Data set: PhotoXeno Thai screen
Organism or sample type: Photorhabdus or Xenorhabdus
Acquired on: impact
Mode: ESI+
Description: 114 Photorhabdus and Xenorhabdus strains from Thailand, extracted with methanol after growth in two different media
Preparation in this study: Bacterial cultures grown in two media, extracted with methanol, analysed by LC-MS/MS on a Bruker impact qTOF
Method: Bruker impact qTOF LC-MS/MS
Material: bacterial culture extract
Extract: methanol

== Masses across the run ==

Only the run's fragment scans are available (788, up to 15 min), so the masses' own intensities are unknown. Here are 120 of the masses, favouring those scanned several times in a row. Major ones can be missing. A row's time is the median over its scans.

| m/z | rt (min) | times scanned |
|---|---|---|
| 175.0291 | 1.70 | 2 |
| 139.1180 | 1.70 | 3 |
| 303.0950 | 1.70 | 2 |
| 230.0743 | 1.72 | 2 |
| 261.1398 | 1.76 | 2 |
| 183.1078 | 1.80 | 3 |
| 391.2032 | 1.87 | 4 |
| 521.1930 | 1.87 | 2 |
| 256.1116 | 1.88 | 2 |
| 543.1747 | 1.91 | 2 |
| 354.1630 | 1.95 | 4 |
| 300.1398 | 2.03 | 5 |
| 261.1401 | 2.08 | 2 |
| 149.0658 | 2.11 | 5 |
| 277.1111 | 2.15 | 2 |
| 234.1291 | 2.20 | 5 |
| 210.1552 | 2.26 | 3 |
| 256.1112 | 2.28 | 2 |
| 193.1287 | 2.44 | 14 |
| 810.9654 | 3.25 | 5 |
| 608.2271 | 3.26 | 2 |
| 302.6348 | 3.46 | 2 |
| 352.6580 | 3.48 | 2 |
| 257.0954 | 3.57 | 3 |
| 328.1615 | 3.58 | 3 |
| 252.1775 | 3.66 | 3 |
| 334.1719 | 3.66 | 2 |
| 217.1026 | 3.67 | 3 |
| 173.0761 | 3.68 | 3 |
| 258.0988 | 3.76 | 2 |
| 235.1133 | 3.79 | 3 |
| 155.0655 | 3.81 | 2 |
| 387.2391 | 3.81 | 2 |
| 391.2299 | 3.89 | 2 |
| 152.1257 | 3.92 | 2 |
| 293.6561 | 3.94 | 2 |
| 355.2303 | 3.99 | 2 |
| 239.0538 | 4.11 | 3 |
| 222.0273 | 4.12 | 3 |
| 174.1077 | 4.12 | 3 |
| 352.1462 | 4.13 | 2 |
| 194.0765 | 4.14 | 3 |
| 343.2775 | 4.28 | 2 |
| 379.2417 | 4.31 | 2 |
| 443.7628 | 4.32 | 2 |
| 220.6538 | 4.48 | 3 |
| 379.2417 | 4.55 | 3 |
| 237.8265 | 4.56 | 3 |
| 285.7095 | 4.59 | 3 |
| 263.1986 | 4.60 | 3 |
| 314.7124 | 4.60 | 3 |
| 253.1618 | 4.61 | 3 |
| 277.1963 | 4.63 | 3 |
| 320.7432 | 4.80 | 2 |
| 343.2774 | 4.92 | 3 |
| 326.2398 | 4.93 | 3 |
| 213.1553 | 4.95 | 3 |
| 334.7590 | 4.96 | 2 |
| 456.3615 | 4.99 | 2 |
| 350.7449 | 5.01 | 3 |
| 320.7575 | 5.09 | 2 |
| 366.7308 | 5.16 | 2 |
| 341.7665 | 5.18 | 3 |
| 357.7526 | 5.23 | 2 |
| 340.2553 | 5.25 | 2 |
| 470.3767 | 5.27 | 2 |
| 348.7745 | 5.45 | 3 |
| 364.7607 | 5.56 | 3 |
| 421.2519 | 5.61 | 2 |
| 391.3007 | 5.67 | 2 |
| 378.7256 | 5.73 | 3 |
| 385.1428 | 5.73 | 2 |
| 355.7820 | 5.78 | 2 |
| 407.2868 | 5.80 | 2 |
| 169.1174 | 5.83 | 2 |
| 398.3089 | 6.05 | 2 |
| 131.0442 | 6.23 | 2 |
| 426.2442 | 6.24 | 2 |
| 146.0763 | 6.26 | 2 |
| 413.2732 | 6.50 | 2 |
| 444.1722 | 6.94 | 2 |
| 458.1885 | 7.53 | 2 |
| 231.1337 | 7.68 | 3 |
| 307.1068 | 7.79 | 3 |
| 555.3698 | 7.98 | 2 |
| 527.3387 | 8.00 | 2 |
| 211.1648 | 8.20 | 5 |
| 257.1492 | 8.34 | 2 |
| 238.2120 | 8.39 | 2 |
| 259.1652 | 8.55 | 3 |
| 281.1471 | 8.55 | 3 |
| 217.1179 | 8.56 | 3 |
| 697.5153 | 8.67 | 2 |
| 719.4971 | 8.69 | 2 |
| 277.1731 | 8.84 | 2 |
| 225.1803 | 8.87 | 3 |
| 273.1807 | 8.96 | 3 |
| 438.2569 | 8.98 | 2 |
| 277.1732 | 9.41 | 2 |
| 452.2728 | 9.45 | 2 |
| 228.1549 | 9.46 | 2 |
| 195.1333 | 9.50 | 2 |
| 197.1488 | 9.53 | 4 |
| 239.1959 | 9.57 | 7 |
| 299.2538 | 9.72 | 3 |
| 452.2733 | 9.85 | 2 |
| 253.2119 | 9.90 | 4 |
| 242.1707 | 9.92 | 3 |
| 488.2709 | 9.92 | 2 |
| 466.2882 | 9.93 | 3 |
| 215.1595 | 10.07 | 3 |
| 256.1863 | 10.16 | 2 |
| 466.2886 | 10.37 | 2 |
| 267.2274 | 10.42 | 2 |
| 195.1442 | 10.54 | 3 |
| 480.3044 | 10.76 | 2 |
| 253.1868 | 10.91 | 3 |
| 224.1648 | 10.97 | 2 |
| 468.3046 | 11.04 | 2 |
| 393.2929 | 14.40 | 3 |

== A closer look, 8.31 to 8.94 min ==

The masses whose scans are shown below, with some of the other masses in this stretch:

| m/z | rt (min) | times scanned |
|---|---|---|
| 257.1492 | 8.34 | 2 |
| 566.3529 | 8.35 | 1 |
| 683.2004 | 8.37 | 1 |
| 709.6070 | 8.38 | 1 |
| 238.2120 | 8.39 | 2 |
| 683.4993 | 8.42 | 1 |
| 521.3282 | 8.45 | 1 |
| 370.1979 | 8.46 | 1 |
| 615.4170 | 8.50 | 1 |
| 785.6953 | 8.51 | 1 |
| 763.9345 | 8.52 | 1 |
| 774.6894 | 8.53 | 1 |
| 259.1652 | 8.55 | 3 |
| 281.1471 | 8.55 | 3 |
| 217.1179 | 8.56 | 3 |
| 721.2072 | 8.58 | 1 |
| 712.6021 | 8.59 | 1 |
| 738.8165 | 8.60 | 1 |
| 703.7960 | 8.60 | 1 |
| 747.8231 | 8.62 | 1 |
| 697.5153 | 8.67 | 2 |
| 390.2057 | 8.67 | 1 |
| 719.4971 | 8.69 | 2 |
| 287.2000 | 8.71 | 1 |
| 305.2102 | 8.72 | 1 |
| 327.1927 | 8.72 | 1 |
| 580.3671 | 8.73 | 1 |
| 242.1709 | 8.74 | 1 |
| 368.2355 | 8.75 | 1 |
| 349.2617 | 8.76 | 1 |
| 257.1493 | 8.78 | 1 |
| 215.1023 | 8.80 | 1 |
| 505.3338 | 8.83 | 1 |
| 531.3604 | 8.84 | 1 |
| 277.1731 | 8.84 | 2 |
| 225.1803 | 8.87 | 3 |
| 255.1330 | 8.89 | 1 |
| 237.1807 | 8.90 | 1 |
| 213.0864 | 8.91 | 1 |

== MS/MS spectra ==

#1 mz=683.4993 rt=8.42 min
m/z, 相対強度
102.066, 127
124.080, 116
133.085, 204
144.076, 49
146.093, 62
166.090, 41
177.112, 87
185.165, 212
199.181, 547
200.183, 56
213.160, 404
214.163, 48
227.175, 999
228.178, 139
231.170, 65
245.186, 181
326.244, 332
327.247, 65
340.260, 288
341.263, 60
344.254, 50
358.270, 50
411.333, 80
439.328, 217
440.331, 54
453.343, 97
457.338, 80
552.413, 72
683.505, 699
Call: Ion C35H67N6O7+, likely [M+H]+ of C35H66N6O7; structure open. Confidence 0.99.
Peak formulas, by exact mass: 683.505 = C35H67N6O7+ precursor; 457.338 = C23H45N4O5+; 453.343 = C24H45N4O4+; 439.328 = C23H43N4O4+; 411.333 = C22H43N4O3+; 231.170 = C11H23N2O3+; 227.175 = C12H23N2O2+; 213.160 = C11H21N2O2+; 199.181 = C11H23N2O+; 185.165 = C10H21N2O+; 144.076 = C5H10N3O2+; 102.066 = C3H8N3O+

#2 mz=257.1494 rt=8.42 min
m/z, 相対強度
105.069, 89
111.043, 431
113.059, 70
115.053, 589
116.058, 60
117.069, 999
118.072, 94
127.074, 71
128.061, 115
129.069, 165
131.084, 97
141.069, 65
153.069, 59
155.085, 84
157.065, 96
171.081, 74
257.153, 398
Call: Formula candidates: C17H21O2+, score 0.26.

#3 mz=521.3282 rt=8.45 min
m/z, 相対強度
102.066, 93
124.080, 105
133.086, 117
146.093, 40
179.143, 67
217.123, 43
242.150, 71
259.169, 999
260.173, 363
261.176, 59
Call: Tentatively Glidobactin A, CCCCCCCC=CCCC(=O)N=C(C(=O)NC1CC(O)CCNC(=O)C=CC(C)NC1=O)C(C)O or a related isomer (C27H44N4O6, [M+H]+). Confidence 0.62. Class: Carboxylic acids and derivatives. A better scan would help confirm this.
Peak formulas, by exact mass: 259.169 = C17H23O2+; 217.123 = C14H17O2+; 179.143 = C12H19O+; 102.066 = C3H8N3O+

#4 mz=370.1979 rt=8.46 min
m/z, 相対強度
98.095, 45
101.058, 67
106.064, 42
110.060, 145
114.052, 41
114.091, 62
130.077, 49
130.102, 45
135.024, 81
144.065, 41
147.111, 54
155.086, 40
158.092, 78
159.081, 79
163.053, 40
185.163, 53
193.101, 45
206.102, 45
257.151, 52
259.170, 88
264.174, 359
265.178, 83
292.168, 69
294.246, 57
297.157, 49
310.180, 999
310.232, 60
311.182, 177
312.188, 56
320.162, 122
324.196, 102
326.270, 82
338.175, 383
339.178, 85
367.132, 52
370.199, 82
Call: Composition C22H28NO4+; not identified further. Confidence 0.91.
Peak formulas, by exact mass: 370.199 = C22H28NO4+ precursor; 338.175 = C21H24NO3+ (CH4O lost); 324.196 = C21H26NO2+ (CH2O2 lost); 320.162 = C21H22NO2+; 310.180 = C20H24NO2+ (C2H4O2 lost); 292.168 = C20H22NO+ (C2H6O3 lost); 264.174 = C19H22N+ (C3H6O4 lost); 259.170 = C17H23O2+ (C5H5NO2 lost); 257.151 = C17H21O2+ (C5H7NO2 lost); 193.101 = C15H13+ (C7H15NO4 lost); 163.053 = C13H7+; 159.081 = C11H11O+; 155.086 = C12H11+; 144.065 = C6H10NO3+; 114.091 = C6H12NO+; 110.060 = C6H8NO+; 106.064 = C7H8N+; 101.058 = C5H9O2+; 98.095 = C6H12N+

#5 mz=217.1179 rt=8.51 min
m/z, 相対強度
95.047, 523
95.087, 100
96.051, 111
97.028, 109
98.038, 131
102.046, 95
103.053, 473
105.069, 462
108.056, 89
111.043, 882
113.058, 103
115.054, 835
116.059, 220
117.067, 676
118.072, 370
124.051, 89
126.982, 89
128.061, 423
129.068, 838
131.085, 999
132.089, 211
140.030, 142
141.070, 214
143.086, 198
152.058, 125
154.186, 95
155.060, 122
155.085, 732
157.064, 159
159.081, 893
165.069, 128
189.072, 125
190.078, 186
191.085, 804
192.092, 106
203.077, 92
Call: Ion C14H17O2+, likely [M+H]+ of C14H16O2; structure open. Confidence 0.75.
Peak formulas, by exact mass: 165.069 = C13H9+; 159.081 = C11H11O+ (C3H6O lost); 157.064 = C11H9O+ (C3H8O lost); 155.085 = C12H11+ (C2H6O2 lost); 143.086 = C11H11+ (C3H6O2 lost); 141.070 = C11H9+ (C3H8O2 lost); 131.085 = C10H11+ (C4H6O2 lost); 129.068 = C10H9+ (C4H8O2 lost); 115.054 = C9H7+ (C5H10O2 lost); 113.058 = C6H9O2+ (C8H8 lost); 111.043 = C6H7O2+ (C8H10 lost); 105.069 = C8H9+ (C6H8O2 lost); 103.053 = C8H7+ (C6H10O2 lost); 97.028 = C5H5O2+ (C9H12 lost); 95.087 = C7H11+ (C7H6O2 lost); 95.047 = C6H7O+ (C8H10O lost)

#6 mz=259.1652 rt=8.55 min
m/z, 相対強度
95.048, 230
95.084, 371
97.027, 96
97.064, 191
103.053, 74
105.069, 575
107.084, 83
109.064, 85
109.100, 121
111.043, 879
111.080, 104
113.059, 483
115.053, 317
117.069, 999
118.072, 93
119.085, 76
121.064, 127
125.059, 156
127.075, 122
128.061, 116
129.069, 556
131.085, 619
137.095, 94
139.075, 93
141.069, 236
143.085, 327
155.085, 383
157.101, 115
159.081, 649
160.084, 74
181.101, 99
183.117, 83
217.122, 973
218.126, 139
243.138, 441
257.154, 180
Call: Ion formula probably C17H23O2+. The call may need more than this one scan. Confidence 0.64.
Peak formulas, by exact mass: 243.138 = C16H19O2+ (CH4 lost); 217.122 = C14H17O2+ (C3H6 lost); 183.117 = C14H15+ (C3H8O2 lost); 181.101 = C14H13+; 159.081 = C11H11O+ (C6H12O lost); 157.101 = C12H13+ (C5H10O2 lost); 155.085 = C12H11+ (C5H12O2 lost); 143.085 = C11H11+ (C6H12O2 lost); 141.069 = C11H9+ (C6H14O2 lost); 139.075 = C8H11O2+ (C9H12 lost); 137.095 = C9H13O+ (C8H10O lost); 131.085 = C10H11+ (C7H12O2 lost); 129.069 = C10H9+ (C7H14O2 lost); 127.075 = C7H11O2+ (C10H12 lost); 125.059 = C7H9O2+ (C10H14 lost); 121.064 = C8H9O+ (C9H14O lost); 119.085 = C9H11+ (C8H12O2 lost); 117.069 = C9H9+ (C8H14O2 lost); 115.053 = C9H7+ (C8H16O2 lost); 113.059 = C6H9O2+ (C11H14 lost); 111.080 = C7H11O+ (C10H12O lost); 111.043 = C6H7O2+ (C11H16 lost); 109.100 = C8H13+ (C9H10O2 lost); 109.064 = C7H9O+ (C10H14O lost); 107.084 = C8H11+ (C9H12O2 lost); 105.069 = C8H9+ (C9H14O2 lost); 103.053 = C8H7+ (C9H16O2 lost); 97.064 = C6H9O+ (C11H14O lost); 97.027 = C5H5O2+ (C12H18 lost); 95.084 = C7H11+ (C10H12O2 lost); 95.048 = C6H7O+ (C11H16O lost)

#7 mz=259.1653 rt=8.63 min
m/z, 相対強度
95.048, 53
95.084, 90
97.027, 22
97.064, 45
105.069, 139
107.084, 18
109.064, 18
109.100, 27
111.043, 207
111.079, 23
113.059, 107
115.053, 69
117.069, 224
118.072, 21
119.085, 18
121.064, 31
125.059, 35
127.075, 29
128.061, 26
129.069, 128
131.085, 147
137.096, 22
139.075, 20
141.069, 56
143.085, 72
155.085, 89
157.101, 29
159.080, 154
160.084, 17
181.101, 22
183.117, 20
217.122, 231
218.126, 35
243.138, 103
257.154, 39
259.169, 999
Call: Ion formula probably C17H23O2+. The call may need more than this one scan. Confidence 0.65.
Peak formulas, by exact mass: 259.169 = C17H23O2+ precursor; 243.138 = C16H19O2+ (CH4 lost); 217.122 = C14H17O2+ (C3H6 lost); 183.117 = C14H15+ (C3H8O2 lost); 181.101 = C14H13+; 159.080 = C11H11O+ (C6H12O lost); 157.101 = C12H13+ (C5H10O2 lost); 155.085 = C12H11+ (C5H12O2 lost); 143.085 = C11H11+ (C6H12O2 lost); 141.069 = C11H9+ (C6H14O2 lost); 139.075 = C8H11O2+ (C9H12 lost); 137.096 = C9H13O+ (C8H10O lost); 131.085 = C10H11+ (C7H12O2 lost); 129.069 = C10H9+ (C7H14O2 lost); 127.075 = C7H11O2+ (C10H12 lost); 125.059 = C7H9O2+ (C10H14 lost); 121.064 = C8H9O+ (C9H14O lost); 119.085 = C9H11+ (C8H12O2 lost); 117.069 = C9H9+ (C8H14O2 lost); 115.053 = C9H7+ (C8H16O2 lost); 113.059 = C6H9O2+ (C11H14 lost); 111.079 = C7H11O+ (C10H12O lost); 111.043 = C6H7O2+ (C11H16 lost); 109.100 = C8H13+ (C9H10O2 lost); 109.064 = C7H9O+ (C10H14O lost); 107.084 = C8H11+ (C9H12O2 lost); 105.069 = C8H9+ (C9H14O2 lost); 97.064 = C6H9O+ (C11H14O lost); 97.027 = C5H5O2+ (C12H18 lost); 95.084 = C7H11+ (C10H12O2 lost); 95.048 = C6H7O+ (C11H16O lost)

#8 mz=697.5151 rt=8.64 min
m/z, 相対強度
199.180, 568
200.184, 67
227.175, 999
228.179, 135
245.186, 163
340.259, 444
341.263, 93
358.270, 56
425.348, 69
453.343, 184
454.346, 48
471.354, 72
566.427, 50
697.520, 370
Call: Ion C36H69N6O7+, likely [M+H]+ of C36H68N6O7; structure open. Confidence 0.93. Class: Carboxylic acids and derivatives.
Peak formulas, by exact mass: 697.520 = C36H69N6O7+ precursor; 471.354 = C24H47N4O5+; 453.343 = C24H45N4O4+; 425.348 = C23H45N4O3+; 227.175 = C12H23N2O2+; 199.180 = C11H23N2O+
Chance of each structure for C36H68N6O7 [M+H]+: CC(C)CC(N)C(=O)NC(CC(C)C)C(=O)NC(CC(C)C)C(=O)NC(CC(C)C)C(=O)NC(CC(C)C)C(=O)NC(CC(C)C)C(=O)O, p=0.33; none of these, p=0.67

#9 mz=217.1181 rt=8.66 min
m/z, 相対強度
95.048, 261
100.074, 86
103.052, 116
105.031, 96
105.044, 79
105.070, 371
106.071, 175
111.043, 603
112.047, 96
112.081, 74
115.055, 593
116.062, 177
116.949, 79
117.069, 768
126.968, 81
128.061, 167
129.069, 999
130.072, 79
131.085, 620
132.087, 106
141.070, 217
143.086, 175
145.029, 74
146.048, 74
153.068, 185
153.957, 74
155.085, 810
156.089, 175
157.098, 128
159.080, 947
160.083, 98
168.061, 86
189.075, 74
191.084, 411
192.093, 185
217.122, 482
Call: Ion C14H17O2+, likely [M+H]+ of C14H16O2; structure open. Confidence 0.75.
Peak formulas, by exact mass: 217.122 = C14H17O2+ precursor; 159.080 = C11H11O+ (C3H6O lost); 155.085 = C12H11+ (C2H6O2 lost); 153.068 = C12H9+; 145.029 = C9H5O2+ (C5H12 lost); 143.086 = C11H11+ (C3H6O2 lost); 141.070 = C11H9+ (C3H8O2 lost); 131.085 = C10H11+ (C4H6O2 lost); 129.069 = C10H9+ (C4H8O2 lost); 117.069 = C9H9+ (C5H8O2 lost); 115.055 = C9H7+ (C5H10O2 lost); 111.043 = C6H7O2+ (C8H10 lost); 105.070 = C8H9+ (C6H8O2 lost); 105.031 = C7H5O+ (C7H12O lost); 103.052 = C8H7+ (C6H10O2 lost); 95.048 = C6H7O+ (C8H10O lost)

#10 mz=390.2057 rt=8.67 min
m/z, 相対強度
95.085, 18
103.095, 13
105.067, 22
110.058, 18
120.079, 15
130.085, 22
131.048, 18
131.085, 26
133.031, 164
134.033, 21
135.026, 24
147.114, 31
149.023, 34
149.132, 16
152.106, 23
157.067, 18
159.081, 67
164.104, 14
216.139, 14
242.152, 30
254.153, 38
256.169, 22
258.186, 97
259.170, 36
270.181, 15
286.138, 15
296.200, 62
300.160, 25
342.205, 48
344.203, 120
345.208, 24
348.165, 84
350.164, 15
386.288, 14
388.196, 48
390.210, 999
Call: Neutral losses: CH2O2 to 344.203, CH4S to 342.205. Low-mass fragments fit 149.132 C11H17+. Formula candidates: C22H32NO3S+, score 0.40.

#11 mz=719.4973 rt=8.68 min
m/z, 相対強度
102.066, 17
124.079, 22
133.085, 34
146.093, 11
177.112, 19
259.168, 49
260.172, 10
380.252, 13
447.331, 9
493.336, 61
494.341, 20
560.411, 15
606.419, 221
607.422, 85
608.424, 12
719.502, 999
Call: Appears at about the same time as scan 8, and the two masses fit one molecule, C36H68N6O7, as [M+H]+ there and [M+Na]+ here. So this ion is probably C36H68N6NaO7+.
Peak formulas, by exact mass: 719.502 = C36H68N6NaO7+ precursor; 102.066 = C3H8N3O+

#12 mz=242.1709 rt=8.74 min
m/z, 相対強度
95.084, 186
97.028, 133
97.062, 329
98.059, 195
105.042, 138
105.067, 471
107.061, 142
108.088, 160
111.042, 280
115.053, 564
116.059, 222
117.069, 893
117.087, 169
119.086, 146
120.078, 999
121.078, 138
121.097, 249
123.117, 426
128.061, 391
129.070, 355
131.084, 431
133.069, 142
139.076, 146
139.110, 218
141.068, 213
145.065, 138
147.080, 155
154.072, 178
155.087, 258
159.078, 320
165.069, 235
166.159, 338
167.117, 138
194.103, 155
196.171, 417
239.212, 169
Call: Low-mass fragments fit 166.159 C11H20N+, 123.117 C9H15+. Formula candidates: C13H24NO3+, score 0.15.

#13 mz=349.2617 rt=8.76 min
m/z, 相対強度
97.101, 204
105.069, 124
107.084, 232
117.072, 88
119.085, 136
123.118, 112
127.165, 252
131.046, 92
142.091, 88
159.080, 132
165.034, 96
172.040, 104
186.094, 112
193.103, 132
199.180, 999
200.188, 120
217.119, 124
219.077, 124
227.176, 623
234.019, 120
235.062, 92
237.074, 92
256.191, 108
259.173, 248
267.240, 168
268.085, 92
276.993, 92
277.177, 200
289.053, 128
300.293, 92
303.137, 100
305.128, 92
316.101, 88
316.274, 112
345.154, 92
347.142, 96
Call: Low-mass fragments fit 123.118 C9H15+, 97.101 C7H13+.

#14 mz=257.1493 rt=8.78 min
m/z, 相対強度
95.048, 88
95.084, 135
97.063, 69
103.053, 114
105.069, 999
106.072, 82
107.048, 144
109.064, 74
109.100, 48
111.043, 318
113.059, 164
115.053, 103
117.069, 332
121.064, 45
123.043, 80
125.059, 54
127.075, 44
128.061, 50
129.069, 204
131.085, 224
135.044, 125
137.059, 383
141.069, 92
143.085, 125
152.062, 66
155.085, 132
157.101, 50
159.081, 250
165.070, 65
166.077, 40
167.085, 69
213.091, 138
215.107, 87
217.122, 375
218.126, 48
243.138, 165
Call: Formula candidates: C17H21O2+, score 0.33.

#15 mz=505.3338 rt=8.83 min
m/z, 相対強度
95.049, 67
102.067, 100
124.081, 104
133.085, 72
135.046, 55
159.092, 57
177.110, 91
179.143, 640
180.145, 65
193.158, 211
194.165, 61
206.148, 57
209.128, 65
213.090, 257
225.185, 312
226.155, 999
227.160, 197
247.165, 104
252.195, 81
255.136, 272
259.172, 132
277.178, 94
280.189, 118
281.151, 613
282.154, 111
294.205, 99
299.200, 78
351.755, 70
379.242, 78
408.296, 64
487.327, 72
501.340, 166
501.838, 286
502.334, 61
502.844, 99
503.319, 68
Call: Ion C27H45N4O5+, likely [M+H]+ of C27H44N4O5; structure open. Confidence 0.75.
Peak formulas, by exact mass: 487.327 = C27H43N4O4+ (H2O lost); 408.296 = C26H38N3O+; 379.242 = C22H35O5+ (C5H10N4 lost); 299.200 = C20H27O2+; 294.205 = C17H28NO3+; 281.151 = C14H21N2O4+; 280.189 = C16H26NO3+; 277.178 = C17H25O3+; 255.136 = C17H19O2+; 252.195 = C15H26NO2+; 225.185 = C14H25O2+; 213.090 = C14H13O2+; 209.128 = C11H17N2O2+; 206.148 = C8H20N3O3+; 193.158 = C13H21O+; 179.143 = C12H19O+; 159.092 = C10H11N2+; 95.049 = C6H7O+
Chance of each structure for C27H44N4O5 [M+H]+: luminmycin A, CCCCCCCC=CC=CC(=O)NC(C(=O)NC1CCCCN=C(O)C=CC(C)N=C1O)C(C)O, p=0.38; none of these, p=0.62

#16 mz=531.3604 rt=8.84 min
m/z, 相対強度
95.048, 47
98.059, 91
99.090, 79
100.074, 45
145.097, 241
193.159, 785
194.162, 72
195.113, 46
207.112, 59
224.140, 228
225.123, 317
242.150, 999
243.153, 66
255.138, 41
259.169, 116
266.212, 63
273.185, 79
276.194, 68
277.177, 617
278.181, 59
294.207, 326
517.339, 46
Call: Low-mass fragments fit 99.090 C5H11N2+. Formula candidates: C27H51N2O8+, score 0.25.

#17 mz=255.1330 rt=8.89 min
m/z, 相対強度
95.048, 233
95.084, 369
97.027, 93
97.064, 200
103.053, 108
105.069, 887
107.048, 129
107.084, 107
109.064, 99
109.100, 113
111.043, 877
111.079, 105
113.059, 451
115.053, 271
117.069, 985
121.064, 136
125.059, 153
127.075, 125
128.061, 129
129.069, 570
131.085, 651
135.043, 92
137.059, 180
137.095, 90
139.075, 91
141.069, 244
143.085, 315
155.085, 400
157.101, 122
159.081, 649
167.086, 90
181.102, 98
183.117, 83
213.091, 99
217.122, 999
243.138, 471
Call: Ion formula probably C17H19O2+. The call may need more than this one scan. Confidence 0.54.
Peak formulas, by exact mass: 217.122 = C14H17O2+ (C3H2 lost); 213.091 = C14H13O2+ (C3H6 lost); 183.117 = C14H15+ (C3H4O2 lost); 181.102 = C14H13+ (C3H6O2 lost); 167.086 = C13H11+ (C4H8O2 lost); 159.081 = C11H11O+ (C6H8O lost); 157.101 = C12H13+ (C5H6O2 lost); 155.085 = C12H11+ (C5H8O2 lost); 143.085 = C11H11+ (C6H8O2 lost); 141.069 = C11H9+ (C6H10O2 lost); 139.075 = C8H11O2+ (C9H8 lost); 137.095 = C9H13O+ (C8H6O lost); 137.059 = C8H9O2+ (C9H10 lost); 135.043 = C8H7O2+ (C9H12 lost); 131.085 = C10H11+ (C7H8O2 lost); 129.069 = C10H9+ (C7H10O2 lost); 127.075 = C7H11O2+ (C10H8 lost); 125.059 = C7H9O2+ (C10H10 lost); 121.064 = C8H9O+ (C9H10O lost); 117.069 = C9H9+ (C8H10O2 lost); 115.053 = C9H7+ (C8H12O2 lost); 113.059 = C6H9O2+ (C11H10 lost); 111.079 = C7H11O+ (C10H8O lost); 111.043 = C6H7O2+ (C11H12 lost); 109.100 = C8H13+ (C9H6O2 lost); 109.064 = C7H9O+ (C10H10O lost); 107.084 = C8H11+ (C9H8O2 lost); 107.048 = C7H7O+ (C10H12O lost); 105.069 = C8H9+ (C9H10O2 lost); 103.053 = C8H7+ (C9H12O2 lost); 97.064 = C6H9O+ (C11H10O lost); 97.027 = C5H5O2+ (C12H14 lost); 95.084 = C7H11+ (C10H8O2 lost); 95.048 = C6H7O+ (C11H12O lost)

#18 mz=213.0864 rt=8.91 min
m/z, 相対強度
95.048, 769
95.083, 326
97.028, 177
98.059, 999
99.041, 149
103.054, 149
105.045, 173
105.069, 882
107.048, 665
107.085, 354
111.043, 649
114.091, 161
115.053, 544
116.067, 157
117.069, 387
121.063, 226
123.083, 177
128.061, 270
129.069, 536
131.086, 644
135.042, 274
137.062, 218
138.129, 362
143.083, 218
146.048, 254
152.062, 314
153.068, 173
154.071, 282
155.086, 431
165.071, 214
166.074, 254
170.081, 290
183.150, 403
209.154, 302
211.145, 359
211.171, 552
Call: Possibly a dimer of the ion at 107.048. Neutral losses: HNCO to 170.081. Low-mass fragments fit 107.085 C8H11+. Formula candidates: C9H13N2O4+, score 0.11.

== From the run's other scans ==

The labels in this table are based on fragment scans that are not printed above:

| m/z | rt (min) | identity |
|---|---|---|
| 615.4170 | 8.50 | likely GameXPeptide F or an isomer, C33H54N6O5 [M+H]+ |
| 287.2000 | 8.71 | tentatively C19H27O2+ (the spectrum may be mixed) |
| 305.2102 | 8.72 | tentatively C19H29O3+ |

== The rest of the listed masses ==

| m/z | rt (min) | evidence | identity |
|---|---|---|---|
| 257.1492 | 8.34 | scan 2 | unlabelled |
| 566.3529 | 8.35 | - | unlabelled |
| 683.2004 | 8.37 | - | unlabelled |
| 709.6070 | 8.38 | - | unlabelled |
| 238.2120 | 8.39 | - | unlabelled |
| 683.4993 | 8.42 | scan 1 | probably C35H66N6O7 [M+H]+ |
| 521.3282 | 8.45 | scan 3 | tentatively Glidobactin A or an isomer, C27H44N4O6 [M+H]+ |
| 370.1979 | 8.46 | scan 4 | C22H28NO4+ |
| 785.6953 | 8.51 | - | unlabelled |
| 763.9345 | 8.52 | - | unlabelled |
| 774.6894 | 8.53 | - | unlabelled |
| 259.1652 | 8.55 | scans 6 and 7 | tentatively C17H23O2+ |
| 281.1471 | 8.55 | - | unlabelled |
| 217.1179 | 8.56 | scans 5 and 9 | probably C14H16O2 [M+H]+ |
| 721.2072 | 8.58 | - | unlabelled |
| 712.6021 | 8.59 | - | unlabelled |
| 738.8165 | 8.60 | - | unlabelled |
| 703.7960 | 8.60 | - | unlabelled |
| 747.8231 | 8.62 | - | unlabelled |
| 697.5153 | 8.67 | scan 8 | probably C36H68N6O7 [M+H]+ |
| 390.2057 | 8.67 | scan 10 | unlabelled |
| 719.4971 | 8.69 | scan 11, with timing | probably [M+Na]+ of the molecule that gives 697.5153 (C36H68N6O7) |
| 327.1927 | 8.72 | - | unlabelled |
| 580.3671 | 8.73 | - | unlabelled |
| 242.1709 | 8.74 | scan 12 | unlabelled |
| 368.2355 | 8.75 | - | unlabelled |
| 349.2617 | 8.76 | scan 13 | unlabelled |
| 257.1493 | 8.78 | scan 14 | unlabelled |
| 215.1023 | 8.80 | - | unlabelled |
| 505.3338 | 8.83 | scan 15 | probably C27H44N4O5 [M+H]+ |
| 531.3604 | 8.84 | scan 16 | unlabelled |
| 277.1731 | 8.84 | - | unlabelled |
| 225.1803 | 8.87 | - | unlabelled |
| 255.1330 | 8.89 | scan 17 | tentatively C17H19O2+ |
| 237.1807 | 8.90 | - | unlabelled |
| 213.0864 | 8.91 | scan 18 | unlabelled |

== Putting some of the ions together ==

- At 8.67 min, 2 masses probably come from one molecule, C36H68N6O7: 697.5153 [M+H]+ and 719.4971 [M+Na]+.